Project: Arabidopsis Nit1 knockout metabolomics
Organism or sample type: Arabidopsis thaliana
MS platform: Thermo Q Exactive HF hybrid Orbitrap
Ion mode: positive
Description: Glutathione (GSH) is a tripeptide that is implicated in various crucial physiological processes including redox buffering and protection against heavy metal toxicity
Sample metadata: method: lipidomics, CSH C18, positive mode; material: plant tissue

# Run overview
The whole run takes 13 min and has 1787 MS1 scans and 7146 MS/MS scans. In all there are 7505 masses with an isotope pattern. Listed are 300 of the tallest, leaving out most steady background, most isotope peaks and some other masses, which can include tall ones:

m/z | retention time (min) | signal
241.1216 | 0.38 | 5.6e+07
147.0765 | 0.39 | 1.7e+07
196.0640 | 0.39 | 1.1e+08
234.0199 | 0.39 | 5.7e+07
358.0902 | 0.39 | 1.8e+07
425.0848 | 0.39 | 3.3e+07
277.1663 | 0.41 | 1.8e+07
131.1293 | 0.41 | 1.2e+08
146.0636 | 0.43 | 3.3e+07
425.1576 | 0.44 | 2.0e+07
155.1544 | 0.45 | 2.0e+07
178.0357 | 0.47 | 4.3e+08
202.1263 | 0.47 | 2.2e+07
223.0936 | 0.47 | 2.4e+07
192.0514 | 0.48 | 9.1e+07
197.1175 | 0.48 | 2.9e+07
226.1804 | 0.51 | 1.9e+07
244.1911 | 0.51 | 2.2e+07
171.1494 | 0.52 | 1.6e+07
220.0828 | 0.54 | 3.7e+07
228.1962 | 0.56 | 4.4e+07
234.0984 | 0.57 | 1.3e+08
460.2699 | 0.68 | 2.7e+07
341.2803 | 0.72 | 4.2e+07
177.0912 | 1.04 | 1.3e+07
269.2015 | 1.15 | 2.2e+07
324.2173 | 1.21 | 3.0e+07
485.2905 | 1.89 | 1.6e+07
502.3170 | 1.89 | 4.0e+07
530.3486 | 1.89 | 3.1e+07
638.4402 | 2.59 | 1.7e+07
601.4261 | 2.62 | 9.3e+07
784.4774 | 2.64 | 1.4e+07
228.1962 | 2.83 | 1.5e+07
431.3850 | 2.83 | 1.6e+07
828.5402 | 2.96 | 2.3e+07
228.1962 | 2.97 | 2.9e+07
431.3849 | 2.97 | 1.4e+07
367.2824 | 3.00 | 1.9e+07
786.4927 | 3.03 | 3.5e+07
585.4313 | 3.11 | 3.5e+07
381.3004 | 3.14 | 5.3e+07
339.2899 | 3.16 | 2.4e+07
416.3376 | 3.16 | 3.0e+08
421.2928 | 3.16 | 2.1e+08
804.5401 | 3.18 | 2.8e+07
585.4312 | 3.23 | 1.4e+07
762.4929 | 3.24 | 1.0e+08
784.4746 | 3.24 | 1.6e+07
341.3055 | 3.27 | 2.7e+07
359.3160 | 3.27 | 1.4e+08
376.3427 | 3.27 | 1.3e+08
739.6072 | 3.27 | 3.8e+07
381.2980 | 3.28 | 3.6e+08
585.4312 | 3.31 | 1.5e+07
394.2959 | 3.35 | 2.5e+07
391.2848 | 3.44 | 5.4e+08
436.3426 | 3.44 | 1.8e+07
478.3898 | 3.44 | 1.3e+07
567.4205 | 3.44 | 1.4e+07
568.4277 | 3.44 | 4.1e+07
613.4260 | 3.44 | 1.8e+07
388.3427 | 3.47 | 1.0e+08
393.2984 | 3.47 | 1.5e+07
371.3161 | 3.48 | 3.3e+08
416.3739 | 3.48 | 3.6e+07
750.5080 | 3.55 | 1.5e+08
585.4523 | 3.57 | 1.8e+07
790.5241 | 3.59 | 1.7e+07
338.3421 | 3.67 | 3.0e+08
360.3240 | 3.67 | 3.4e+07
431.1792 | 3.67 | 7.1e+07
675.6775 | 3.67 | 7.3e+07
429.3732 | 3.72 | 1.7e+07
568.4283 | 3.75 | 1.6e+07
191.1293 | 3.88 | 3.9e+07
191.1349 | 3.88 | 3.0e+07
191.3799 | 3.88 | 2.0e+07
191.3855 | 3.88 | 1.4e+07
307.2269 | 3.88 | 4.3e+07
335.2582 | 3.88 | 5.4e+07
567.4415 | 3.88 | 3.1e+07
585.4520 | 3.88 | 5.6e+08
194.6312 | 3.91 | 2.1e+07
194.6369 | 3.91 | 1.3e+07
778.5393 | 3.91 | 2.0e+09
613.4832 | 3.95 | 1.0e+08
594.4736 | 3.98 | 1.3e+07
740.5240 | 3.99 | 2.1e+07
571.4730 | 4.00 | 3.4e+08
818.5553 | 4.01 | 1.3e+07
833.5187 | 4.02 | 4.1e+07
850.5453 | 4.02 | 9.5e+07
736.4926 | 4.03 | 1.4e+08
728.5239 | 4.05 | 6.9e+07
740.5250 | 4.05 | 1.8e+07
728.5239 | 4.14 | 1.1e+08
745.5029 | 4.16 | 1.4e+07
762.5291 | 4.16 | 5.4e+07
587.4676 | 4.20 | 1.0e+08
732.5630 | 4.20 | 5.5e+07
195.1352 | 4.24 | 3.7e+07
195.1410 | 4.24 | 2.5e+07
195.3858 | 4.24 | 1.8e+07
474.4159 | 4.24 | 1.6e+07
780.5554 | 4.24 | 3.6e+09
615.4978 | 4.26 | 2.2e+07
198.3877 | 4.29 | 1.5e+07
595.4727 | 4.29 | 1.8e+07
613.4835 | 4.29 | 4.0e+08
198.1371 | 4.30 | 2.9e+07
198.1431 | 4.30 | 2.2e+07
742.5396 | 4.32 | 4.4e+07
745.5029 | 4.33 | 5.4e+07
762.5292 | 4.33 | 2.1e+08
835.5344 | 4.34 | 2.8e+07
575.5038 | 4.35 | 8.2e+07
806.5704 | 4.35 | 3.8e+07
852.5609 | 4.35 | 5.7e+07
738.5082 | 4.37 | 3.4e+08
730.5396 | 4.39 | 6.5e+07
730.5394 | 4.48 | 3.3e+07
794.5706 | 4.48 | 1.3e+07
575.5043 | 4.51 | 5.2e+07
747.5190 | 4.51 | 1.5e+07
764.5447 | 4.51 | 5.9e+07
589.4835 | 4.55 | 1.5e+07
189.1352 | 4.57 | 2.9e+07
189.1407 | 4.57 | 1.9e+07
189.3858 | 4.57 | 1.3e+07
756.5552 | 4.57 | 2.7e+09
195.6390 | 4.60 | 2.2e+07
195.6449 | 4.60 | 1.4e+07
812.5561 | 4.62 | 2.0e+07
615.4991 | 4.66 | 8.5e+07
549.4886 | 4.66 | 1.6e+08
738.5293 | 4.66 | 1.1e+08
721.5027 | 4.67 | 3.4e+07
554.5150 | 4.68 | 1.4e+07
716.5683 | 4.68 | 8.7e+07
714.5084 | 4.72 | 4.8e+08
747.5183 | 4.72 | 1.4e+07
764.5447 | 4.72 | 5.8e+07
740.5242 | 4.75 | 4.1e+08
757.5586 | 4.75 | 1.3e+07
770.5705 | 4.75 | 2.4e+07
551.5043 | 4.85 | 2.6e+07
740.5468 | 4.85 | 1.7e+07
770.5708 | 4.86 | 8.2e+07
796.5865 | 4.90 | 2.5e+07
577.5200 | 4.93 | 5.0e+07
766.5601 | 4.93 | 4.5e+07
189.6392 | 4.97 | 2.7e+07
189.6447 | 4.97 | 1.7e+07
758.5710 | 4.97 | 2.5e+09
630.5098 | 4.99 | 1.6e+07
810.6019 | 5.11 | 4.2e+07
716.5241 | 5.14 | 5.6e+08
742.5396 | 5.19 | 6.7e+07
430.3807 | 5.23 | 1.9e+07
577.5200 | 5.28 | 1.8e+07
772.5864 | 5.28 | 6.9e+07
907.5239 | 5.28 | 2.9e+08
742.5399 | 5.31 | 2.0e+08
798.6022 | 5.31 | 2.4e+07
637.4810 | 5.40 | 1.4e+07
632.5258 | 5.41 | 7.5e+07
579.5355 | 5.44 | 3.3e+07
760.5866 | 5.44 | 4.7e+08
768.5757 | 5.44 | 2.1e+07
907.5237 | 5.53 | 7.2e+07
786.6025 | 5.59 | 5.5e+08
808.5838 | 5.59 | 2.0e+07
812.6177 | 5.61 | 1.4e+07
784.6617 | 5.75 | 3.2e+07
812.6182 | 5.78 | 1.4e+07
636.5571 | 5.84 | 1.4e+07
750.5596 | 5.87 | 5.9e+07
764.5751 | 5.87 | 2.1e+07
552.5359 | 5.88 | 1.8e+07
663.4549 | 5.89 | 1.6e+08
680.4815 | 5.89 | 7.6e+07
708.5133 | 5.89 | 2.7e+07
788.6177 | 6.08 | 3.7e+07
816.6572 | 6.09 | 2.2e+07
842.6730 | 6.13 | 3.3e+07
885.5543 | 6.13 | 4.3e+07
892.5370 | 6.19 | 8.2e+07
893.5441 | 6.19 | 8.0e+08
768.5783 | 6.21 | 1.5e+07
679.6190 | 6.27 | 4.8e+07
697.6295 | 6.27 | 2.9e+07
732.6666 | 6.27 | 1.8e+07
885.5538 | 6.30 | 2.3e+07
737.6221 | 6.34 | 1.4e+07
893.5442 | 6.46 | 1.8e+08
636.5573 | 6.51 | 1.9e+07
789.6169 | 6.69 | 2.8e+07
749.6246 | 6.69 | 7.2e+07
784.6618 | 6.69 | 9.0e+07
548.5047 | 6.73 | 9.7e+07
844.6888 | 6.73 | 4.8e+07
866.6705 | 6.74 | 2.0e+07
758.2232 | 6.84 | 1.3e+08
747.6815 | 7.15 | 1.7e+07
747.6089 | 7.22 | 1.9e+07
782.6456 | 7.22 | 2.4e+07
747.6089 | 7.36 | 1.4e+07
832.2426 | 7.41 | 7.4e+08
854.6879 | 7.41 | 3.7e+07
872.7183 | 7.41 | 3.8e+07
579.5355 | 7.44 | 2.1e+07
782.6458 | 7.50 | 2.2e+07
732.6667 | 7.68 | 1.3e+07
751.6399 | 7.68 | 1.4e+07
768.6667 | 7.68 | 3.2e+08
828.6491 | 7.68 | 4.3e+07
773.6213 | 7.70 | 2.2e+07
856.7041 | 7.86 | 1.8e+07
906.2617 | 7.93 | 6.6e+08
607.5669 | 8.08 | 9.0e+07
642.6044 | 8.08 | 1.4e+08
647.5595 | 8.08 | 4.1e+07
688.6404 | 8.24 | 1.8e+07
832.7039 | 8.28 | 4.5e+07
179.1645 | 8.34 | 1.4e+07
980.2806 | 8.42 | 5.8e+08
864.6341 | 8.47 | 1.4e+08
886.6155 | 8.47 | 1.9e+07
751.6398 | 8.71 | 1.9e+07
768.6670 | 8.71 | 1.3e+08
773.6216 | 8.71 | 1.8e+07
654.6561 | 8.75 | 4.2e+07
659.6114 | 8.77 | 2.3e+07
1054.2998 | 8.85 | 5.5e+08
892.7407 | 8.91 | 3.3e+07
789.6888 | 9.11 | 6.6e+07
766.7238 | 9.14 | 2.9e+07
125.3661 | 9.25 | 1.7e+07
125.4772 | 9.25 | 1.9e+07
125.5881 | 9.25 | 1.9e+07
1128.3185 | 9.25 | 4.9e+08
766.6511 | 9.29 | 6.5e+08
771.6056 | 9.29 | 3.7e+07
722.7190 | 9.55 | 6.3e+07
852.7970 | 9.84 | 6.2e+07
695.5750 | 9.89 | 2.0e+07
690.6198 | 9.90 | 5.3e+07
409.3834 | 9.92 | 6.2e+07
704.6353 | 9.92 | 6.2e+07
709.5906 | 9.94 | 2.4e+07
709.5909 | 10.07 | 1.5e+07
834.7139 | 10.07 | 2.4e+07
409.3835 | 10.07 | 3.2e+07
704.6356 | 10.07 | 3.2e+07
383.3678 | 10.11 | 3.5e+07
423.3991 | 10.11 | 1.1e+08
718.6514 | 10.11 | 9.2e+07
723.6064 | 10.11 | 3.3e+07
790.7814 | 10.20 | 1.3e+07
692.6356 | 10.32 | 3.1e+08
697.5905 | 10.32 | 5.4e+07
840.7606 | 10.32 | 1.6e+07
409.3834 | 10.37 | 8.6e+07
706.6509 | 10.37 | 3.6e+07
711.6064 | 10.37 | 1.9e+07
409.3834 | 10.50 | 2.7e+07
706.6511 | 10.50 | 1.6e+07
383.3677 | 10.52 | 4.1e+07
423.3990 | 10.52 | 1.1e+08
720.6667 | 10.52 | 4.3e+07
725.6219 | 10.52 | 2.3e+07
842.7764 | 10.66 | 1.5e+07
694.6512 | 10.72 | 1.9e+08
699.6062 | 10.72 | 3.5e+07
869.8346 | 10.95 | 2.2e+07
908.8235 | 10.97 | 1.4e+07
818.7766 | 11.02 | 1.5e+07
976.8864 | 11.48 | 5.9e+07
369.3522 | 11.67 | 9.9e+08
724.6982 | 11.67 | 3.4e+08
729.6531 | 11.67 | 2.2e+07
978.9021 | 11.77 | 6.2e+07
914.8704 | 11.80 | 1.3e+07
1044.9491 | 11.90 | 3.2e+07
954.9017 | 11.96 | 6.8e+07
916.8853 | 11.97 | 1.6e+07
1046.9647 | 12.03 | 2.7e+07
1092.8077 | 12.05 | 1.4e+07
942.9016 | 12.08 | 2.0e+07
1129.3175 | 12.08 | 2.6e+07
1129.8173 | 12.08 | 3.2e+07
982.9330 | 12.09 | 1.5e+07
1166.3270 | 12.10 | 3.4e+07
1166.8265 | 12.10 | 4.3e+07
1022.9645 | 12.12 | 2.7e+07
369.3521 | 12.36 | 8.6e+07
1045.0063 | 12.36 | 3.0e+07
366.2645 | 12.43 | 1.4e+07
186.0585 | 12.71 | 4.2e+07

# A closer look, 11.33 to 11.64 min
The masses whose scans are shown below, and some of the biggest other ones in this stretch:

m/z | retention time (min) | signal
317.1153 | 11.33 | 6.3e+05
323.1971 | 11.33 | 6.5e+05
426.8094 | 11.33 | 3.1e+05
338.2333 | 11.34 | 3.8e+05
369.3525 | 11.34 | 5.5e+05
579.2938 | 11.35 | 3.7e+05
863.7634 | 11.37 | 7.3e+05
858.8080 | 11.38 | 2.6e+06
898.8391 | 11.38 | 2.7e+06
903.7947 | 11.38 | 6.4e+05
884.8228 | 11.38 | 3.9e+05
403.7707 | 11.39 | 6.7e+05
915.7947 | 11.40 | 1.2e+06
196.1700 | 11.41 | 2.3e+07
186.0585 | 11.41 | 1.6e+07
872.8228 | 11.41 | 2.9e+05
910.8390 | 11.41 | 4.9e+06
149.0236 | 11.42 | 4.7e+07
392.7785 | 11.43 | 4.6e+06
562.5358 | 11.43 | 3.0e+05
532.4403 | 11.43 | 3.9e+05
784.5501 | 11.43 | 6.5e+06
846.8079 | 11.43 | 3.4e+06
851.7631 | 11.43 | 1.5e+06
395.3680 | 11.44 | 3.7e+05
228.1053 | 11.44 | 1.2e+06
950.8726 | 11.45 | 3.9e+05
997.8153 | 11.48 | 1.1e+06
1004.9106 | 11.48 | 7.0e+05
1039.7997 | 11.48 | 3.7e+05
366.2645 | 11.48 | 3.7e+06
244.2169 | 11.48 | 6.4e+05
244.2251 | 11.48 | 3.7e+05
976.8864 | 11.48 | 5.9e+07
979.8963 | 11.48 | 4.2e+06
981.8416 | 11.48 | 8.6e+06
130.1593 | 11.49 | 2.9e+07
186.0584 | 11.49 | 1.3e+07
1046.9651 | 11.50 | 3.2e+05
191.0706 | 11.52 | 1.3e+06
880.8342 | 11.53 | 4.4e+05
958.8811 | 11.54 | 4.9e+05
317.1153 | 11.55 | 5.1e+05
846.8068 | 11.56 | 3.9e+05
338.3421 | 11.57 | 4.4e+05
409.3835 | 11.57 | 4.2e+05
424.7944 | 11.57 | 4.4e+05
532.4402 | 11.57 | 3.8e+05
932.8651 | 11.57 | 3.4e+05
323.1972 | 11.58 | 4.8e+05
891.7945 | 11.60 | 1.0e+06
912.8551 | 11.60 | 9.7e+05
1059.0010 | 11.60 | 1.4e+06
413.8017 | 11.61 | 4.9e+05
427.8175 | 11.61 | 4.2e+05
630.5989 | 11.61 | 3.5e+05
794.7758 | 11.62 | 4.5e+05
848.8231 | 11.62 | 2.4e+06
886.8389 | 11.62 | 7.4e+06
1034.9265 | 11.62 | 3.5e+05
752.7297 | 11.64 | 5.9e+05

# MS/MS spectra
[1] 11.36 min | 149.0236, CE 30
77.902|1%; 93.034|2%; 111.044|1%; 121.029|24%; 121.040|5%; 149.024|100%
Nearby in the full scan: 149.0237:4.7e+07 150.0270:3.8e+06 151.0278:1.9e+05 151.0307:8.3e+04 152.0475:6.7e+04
Ion formula C8H5O3+; adduct and structure open. Estimated probability 1.00.
Peak formulas, by exact mass: 149.024 precursor; 121.029 C7H5O2+ (loss of CO); 93.034 C6H5O+ (loss of C2O2)

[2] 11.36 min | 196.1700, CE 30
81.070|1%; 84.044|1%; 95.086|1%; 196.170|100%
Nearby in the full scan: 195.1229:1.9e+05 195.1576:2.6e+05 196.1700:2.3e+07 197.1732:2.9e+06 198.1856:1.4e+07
Ion formula C12H22NO+; adduct and structure open. Estimated probability 1.00.
Peak formulas, by exact mass: 196.170 precursor; 95.086 C7H11+; 84.044 C4H6NO+; 81.070 C6H9+

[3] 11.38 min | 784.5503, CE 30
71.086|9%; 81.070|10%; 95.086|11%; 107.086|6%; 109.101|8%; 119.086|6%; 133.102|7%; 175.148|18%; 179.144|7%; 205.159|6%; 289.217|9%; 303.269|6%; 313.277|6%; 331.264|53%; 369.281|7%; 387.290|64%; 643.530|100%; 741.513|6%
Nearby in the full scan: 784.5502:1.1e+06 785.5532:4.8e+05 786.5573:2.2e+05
Ion formula C43H79NO9P+; adduct and structure open. Estimated probability 0.98.
Peak formulas, by exact mass: 643.530 C41H71O5+; 387.290 C25H39O3+; 331.264 C22H35O2+; 303.269 C21H35O+; 289.217 C19H29O2+; 205.159 C14H21O+; 179.144 C12H19O+; 175.148 C13H19+; 133.102 C10H13+; 119.086 C9H11+; 109.101 C8H13+; 107.086 C8H11+; 95.086 C7H11+; 81.070 C6H9+; 71.086 C5H11+

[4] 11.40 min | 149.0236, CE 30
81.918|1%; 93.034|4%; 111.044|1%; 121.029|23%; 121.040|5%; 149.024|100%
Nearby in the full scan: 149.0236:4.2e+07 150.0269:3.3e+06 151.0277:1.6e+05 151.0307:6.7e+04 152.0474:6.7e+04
Ion formula C8H5O3+; adduct and structure open. Estimated probability 1.00.
Peak formulas, by exact mass: 149.024 precursor; 121.029 C7H5O2+ (loss of CO); 93.034 C6H5O+ (loss of C2O2)

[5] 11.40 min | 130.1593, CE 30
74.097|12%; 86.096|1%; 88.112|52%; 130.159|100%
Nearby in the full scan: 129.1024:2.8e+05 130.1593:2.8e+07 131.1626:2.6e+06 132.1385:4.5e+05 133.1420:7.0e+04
Ion formula C8H20N+; adduct and structure open. Estimated probability 1.00.
Peak formulas, by exact mass: 130.159 precursor; 88.112 C5H14N+ (loss of C3H6); 74.097 C4H12N+ (loss of C4H8)

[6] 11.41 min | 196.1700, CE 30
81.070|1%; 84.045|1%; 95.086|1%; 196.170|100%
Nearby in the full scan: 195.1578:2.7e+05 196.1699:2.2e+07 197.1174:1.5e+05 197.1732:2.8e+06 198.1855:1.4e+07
Ion formula C12H22NO+; adduct and structure open. Estimated probability 1.00.
Peak formulas, by exact mass: 196.170 precursor; 95.086 C7H11+; 84.045 C4H6NO+; 81.070 C6H9+

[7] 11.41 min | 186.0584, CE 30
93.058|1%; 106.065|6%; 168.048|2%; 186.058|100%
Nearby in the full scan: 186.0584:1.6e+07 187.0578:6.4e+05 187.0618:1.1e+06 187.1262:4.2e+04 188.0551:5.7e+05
Ion formula probably C8H12NO2S+. The call may need more than this one scan. Estimated probability 0.82.
Peak formulas, by exact mass: 186.058 precursor; 168.048 C8H10NOS+ (loss of H2O); 106.065 C7H8N+ (loss of CH4O2S); 93.058 C6H7N+•

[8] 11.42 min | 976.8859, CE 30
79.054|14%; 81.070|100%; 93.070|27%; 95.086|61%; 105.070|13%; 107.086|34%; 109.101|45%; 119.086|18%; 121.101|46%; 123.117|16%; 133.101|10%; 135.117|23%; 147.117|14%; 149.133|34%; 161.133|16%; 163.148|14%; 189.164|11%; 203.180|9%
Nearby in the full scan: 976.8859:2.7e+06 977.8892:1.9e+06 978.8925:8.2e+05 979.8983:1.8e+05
Fragments with one fitting formula: 163.148 C12H19+, 161.133 C12H17+, 149.133 C11H17+, 147.117 C11H15+, 135.117 C10H15+, 133.101 C10H13+, 123.117 C9H15+, 119.086 C9H11+, 109.101 C8H13+, 107.086 C8H11+, 105.070 C8H9+, 95.086 C7H11+, 93.070 C7H9+, 81.070 C6H9+, 79.054 C6H7+. Formula: undetermined. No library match.

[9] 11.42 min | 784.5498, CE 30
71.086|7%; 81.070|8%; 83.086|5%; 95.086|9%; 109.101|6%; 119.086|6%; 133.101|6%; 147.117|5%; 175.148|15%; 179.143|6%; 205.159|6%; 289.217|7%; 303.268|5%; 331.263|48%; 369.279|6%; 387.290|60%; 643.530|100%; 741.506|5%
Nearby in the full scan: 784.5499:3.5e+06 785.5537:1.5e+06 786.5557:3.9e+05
Ion formula C43H79NO9P+; adduct and structure open. Estimated probability 0.98.
Peak formulas, by exact mass: 741.506 C41H74O9P+ (loss of C2H5N); 643.530 C41H71O5+; 387.290 C25H39O3+; 369.279 C25H37O2+; 331.263 C22H35O2+; 303.268 C21H35O+; 289.217 C19H29O2+; 205.159 C14H21O+; 179.143 C12H19O+; 175.148 C13H19+; 147.117 C11H15+; 133.101 C10H13+; 119.086 C9H11+; 109.101 C8H13+; 95.086 C7H11+; 83.086 C6H11+; 81.070 C6H9+; 71.086 C5H11+

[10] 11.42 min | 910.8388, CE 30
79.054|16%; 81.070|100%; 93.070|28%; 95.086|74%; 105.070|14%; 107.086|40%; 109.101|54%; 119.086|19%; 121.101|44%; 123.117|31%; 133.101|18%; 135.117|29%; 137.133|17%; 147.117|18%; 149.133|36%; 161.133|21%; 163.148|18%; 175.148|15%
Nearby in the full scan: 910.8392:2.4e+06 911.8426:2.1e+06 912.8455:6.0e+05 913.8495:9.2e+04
Fragments with one fitting formula: 163.148 C12H19+, 161.133 C12H17+, 149.133 C11H17+, 147.117 C11H15+, 137.133 C10H17+, 135.117 C10H15+, 133.101 C10H13+, 123.117 C9H15+, 119.086 C9H11+, 109.101 C8H13+, 107.086 C8H11+, 105.070 C8H9+, 95.086 C7H11+, 93.070 C7H9+, 81.070 C6H9+, 79.054 C6H7+. Formula: undetermined. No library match.

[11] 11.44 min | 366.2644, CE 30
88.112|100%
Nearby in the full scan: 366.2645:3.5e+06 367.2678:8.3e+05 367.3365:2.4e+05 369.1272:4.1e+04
Ion formula probably C21H36NO4+. Estimated probability 0.77.
Peak formulas, by exact mass: 88.112 C5H14N+

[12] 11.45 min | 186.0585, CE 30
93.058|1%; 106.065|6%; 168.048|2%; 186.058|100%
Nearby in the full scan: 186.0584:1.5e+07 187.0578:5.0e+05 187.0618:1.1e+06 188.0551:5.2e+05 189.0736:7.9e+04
Ion formula probably C8H12NO2S+. The call may need more than this one scan. Estimated probability 0.81.
Peak formulas, by exact mass: 186.058 precursor; 168.048 C8H10NOS+ (loss of H2O); 106.065 C7H8N+ (loss of CH4O2S); 93.058 C6H7N+•

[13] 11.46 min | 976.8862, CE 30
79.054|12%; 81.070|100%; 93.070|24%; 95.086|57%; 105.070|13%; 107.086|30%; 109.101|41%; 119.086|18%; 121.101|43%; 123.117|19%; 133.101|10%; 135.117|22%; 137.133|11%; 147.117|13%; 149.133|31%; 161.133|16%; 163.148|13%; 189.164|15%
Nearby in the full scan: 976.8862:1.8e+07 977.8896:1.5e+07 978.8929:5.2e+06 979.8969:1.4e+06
Fragments with one fitting formula: 163.148 C12H19+, 161.133 C12H17+, 149.133 C11H17+, 147.117 C11H15+, 137.133 C10H17+, 135.117 C10H15+, 133.101 C10H13+, 123.117 C9H15+, 119.086 C9H11+, 109.101 C8H13+, 107.086 C8H11+, 105.070 C8H9+, 95.086 C7H11+, 93.070 C7H9+, 81.070 C6H9+, 79.054 C6H7+. Formula: undetermined. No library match.

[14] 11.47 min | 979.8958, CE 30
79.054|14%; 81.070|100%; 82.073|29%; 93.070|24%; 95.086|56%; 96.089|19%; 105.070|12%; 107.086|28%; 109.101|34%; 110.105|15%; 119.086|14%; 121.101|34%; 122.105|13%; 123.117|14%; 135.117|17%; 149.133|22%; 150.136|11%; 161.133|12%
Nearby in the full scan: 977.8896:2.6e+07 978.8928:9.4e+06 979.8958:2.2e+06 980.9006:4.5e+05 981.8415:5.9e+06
Fragments with one fitting formula: 161.133 C12H17+, 149.133 C11H17+, 135.117 C10H15+, 123.117 C9H15+, 119.086 C9H11+, 109.101 C8H13+, 107.086 C8H11+, 105.070 C8H9+, 95.086 C7H11+, 93.070 C7H9+, 81.070 C6H9+, 79.054 C6H7+. Formula: undetermined. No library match.

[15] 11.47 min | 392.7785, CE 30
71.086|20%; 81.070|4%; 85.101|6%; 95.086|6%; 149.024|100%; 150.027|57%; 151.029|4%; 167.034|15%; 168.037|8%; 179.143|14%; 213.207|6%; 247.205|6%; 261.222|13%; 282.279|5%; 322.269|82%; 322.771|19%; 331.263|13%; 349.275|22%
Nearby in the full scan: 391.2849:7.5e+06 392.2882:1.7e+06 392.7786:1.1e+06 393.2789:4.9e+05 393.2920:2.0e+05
Fragments with one fitting formula: 95.086 C7H11+, 85.101 C6H13+, 71.086 C5H11+. Formula: undetermined. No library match. The spectrum may be mixed.

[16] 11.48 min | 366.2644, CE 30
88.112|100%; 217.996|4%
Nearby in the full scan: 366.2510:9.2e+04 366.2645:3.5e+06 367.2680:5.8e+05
Ion formula probably C21H36NO4+. Estimated probability 0.77.
Peak formulas, by exact mass: 88.112 C5H14N+

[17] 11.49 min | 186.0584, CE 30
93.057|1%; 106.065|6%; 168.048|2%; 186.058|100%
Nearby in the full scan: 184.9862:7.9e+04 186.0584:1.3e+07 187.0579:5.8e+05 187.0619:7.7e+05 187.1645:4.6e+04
Ion formula probably C8H12NO2S+. The call may need more than this one scan. Estimated probability 0.81.
Peak formulas, by exact mass: 186.058 precursor; 168.048 C8H10NOS+ (loss of H2O); 106.065 C7H8N+ (loss of CH4O2S); 93.057 C6H7N+•

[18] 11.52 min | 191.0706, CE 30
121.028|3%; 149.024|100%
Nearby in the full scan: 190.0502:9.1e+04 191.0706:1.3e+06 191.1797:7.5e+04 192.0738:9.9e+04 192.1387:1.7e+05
Ion formula probably C11H11O3+. Estimated probability 0.77.
Peak formulas, by exact mass: 149.024 C8H5O3+ (loss of C3H6)

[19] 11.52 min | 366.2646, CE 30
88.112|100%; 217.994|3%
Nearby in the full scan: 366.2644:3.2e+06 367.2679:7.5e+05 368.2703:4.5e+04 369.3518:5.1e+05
Ion formula probably C21H36NO4+. Estimated probability 0.88.
Peak formulas, by exact mass: 88.112 C5H14N+

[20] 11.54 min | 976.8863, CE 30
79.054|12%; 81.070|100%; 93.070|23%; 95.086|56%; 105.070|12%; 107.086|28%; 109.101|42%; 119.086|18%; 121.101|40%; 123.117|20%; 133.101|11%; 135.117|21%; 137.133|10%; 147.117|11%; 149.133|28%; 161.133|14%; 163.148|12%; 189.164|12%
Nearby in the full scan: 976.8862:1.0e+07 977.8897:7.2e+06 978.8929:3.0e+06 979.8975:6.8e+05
Fragments with one fitting formula: 163.148 C12H19+, 161.133 C12H17+, 149.133 C11H17+, 147.117 C11H15+, 137.133 C10H17+, 135.117 C10H15+, 133.101 C10H13+, 123.117 C9H15+, 119.086 C9H11+, 109.101 C8H13+, 107.086 C8H11+, 105.070 C8H9+, 95.086 C7H11+, 93.070 C7H9+, 81.070 C6H9+, 79.054 C6H7+. Formula: undetermined. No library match.

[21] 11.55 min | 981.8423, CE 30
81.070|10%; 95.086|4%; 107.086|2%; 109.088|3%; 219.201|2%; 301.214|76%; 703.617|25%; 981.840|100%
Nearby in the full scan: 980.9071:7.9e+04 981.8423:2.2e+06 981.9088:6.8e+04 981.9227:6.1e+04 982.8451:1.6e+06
Fragments with one fitting formula: 95.086 C7H11+, 81.070 C6H9+. Formula: undetermined. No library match.

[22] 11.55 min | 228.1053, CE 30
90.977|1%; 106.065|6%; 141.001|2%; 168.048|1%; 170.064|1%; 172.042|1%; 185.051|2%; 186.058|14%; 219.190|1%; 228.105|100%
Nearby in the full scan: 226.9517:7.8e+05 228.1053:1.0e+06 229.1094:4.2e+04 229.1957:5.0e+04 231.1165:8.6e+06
Neutral losses: C3H6 to 186.058. Candidate ion formulas, none certain: C11H18NO2S+, score 0.67. If right, neutral C11H17NO2S, [M+H]+. If C11H18NO2S+: fragment formulas: 186.058 C8H12NO2S+, 172.042 C7H10NO2S+, 170.064 C8H12NOS+, 168.048 C8H10NOS+, 141.001 C6H5O2S+, 106.065 C7H8N+. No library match.

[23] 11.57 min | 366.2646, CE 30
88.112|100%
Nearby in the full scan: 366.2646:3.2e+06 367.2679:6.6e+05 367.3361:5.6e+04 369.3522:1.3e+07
Ion formula probably C21H36NO4+. Estimated probability 0.77.
Peak formulas, by exact mass: 88.112 C5H14N+

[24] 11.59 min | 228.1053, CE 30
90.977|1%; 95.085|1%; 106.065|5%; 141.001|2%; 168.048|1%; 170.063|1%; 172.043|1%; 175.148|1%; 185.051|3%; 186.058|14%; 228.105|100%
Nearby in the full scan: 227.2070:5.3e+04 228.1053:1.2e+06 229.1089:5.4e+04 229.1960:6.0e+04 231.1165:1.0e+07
Neutral losses: C3H6 to 186.058. Candidate ion formulas, none certain: C11H18NO2S+, score 0.72. If right, neutral C11H17NO2S, [M+H]+. If C11H18NO2S+: fragment formulas: 186.058 C8H12NO2S+, 170.063 C8H12NOS+, 168.048 C8H10NOS+, 141.001 C6H5O2S+, 106.065 C7H8N+, 95.085 C7H11+. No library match.

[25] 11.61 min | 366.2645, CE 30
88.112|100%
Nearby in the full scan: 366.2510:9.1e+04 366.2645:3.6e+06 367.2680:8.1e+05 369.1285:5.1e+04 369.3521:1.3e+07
Ion formula probably C21H36NO4+. Estimated probability 0.77.
Peak formulas, by exact mass: 88.112 C5H14N+

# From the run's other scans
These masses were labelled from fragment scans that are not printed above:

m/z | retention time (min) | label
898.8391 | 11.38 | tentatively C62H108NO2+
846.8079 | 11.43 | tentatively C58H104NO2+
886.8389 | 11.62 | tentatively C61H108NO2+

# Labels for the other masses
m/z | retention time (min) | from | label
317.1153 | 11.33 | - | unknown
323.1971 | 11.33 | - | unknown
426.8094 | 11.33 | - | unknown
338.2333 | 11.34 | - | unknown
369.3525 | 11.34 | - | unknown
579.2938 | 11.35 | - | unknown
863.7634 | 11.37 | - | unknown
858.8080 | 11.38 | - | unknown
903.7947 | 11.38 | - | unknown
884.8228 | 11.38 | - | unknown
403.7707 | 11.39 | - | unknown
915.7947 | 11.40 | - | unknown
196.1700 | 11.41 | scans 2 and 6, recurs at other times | C12H22NO+ (perhaps background, or a peak's tail)
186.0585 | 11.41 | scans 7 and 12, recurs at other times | tentatively C8H12NO2S+ (perhaps background, or a peak's tail)
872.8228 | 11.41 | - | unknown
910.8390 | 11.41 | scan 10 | unknown
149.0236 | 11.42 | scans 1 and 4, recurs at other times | C8H5O3+ (perhaps background, or a peak's tail)
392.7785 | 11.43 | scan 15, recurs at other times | unknown (perhaps background, or a peak's tail)
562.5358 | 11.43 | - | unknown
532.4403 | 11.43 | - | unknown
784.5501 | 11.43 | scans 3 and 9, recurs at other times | C43H79NO9P+ (perhaps background, or a peak's tail)
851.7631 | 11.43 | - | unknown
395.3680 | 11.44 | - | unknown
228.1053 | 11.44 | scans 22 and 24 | unknown
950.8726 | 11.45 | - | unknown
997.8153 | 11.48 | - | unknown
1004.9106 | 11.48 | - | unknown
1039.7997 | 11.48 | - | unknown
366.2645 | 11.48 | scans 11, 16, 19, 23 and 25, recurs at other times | tentatively C21H36NO4+ (perhaps background, or a peak's tail)
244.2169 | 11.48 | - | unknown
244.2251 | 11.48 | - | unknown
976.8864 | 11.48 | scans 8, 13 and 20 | unknown
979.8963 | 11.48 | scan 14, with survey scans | probably an isotope peak of 976.8864
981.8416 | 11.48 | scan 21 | unknown
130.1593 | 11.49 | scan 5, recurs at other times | C8H20N+ (perhaps background, or a peak's tail)
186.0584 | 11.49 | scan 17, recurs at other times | tentatively C8H12NO2S+ (perhaps background, or a peak's tail)
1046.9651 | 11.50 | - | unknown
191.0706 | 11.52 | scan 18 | tentatively C11H11O3+
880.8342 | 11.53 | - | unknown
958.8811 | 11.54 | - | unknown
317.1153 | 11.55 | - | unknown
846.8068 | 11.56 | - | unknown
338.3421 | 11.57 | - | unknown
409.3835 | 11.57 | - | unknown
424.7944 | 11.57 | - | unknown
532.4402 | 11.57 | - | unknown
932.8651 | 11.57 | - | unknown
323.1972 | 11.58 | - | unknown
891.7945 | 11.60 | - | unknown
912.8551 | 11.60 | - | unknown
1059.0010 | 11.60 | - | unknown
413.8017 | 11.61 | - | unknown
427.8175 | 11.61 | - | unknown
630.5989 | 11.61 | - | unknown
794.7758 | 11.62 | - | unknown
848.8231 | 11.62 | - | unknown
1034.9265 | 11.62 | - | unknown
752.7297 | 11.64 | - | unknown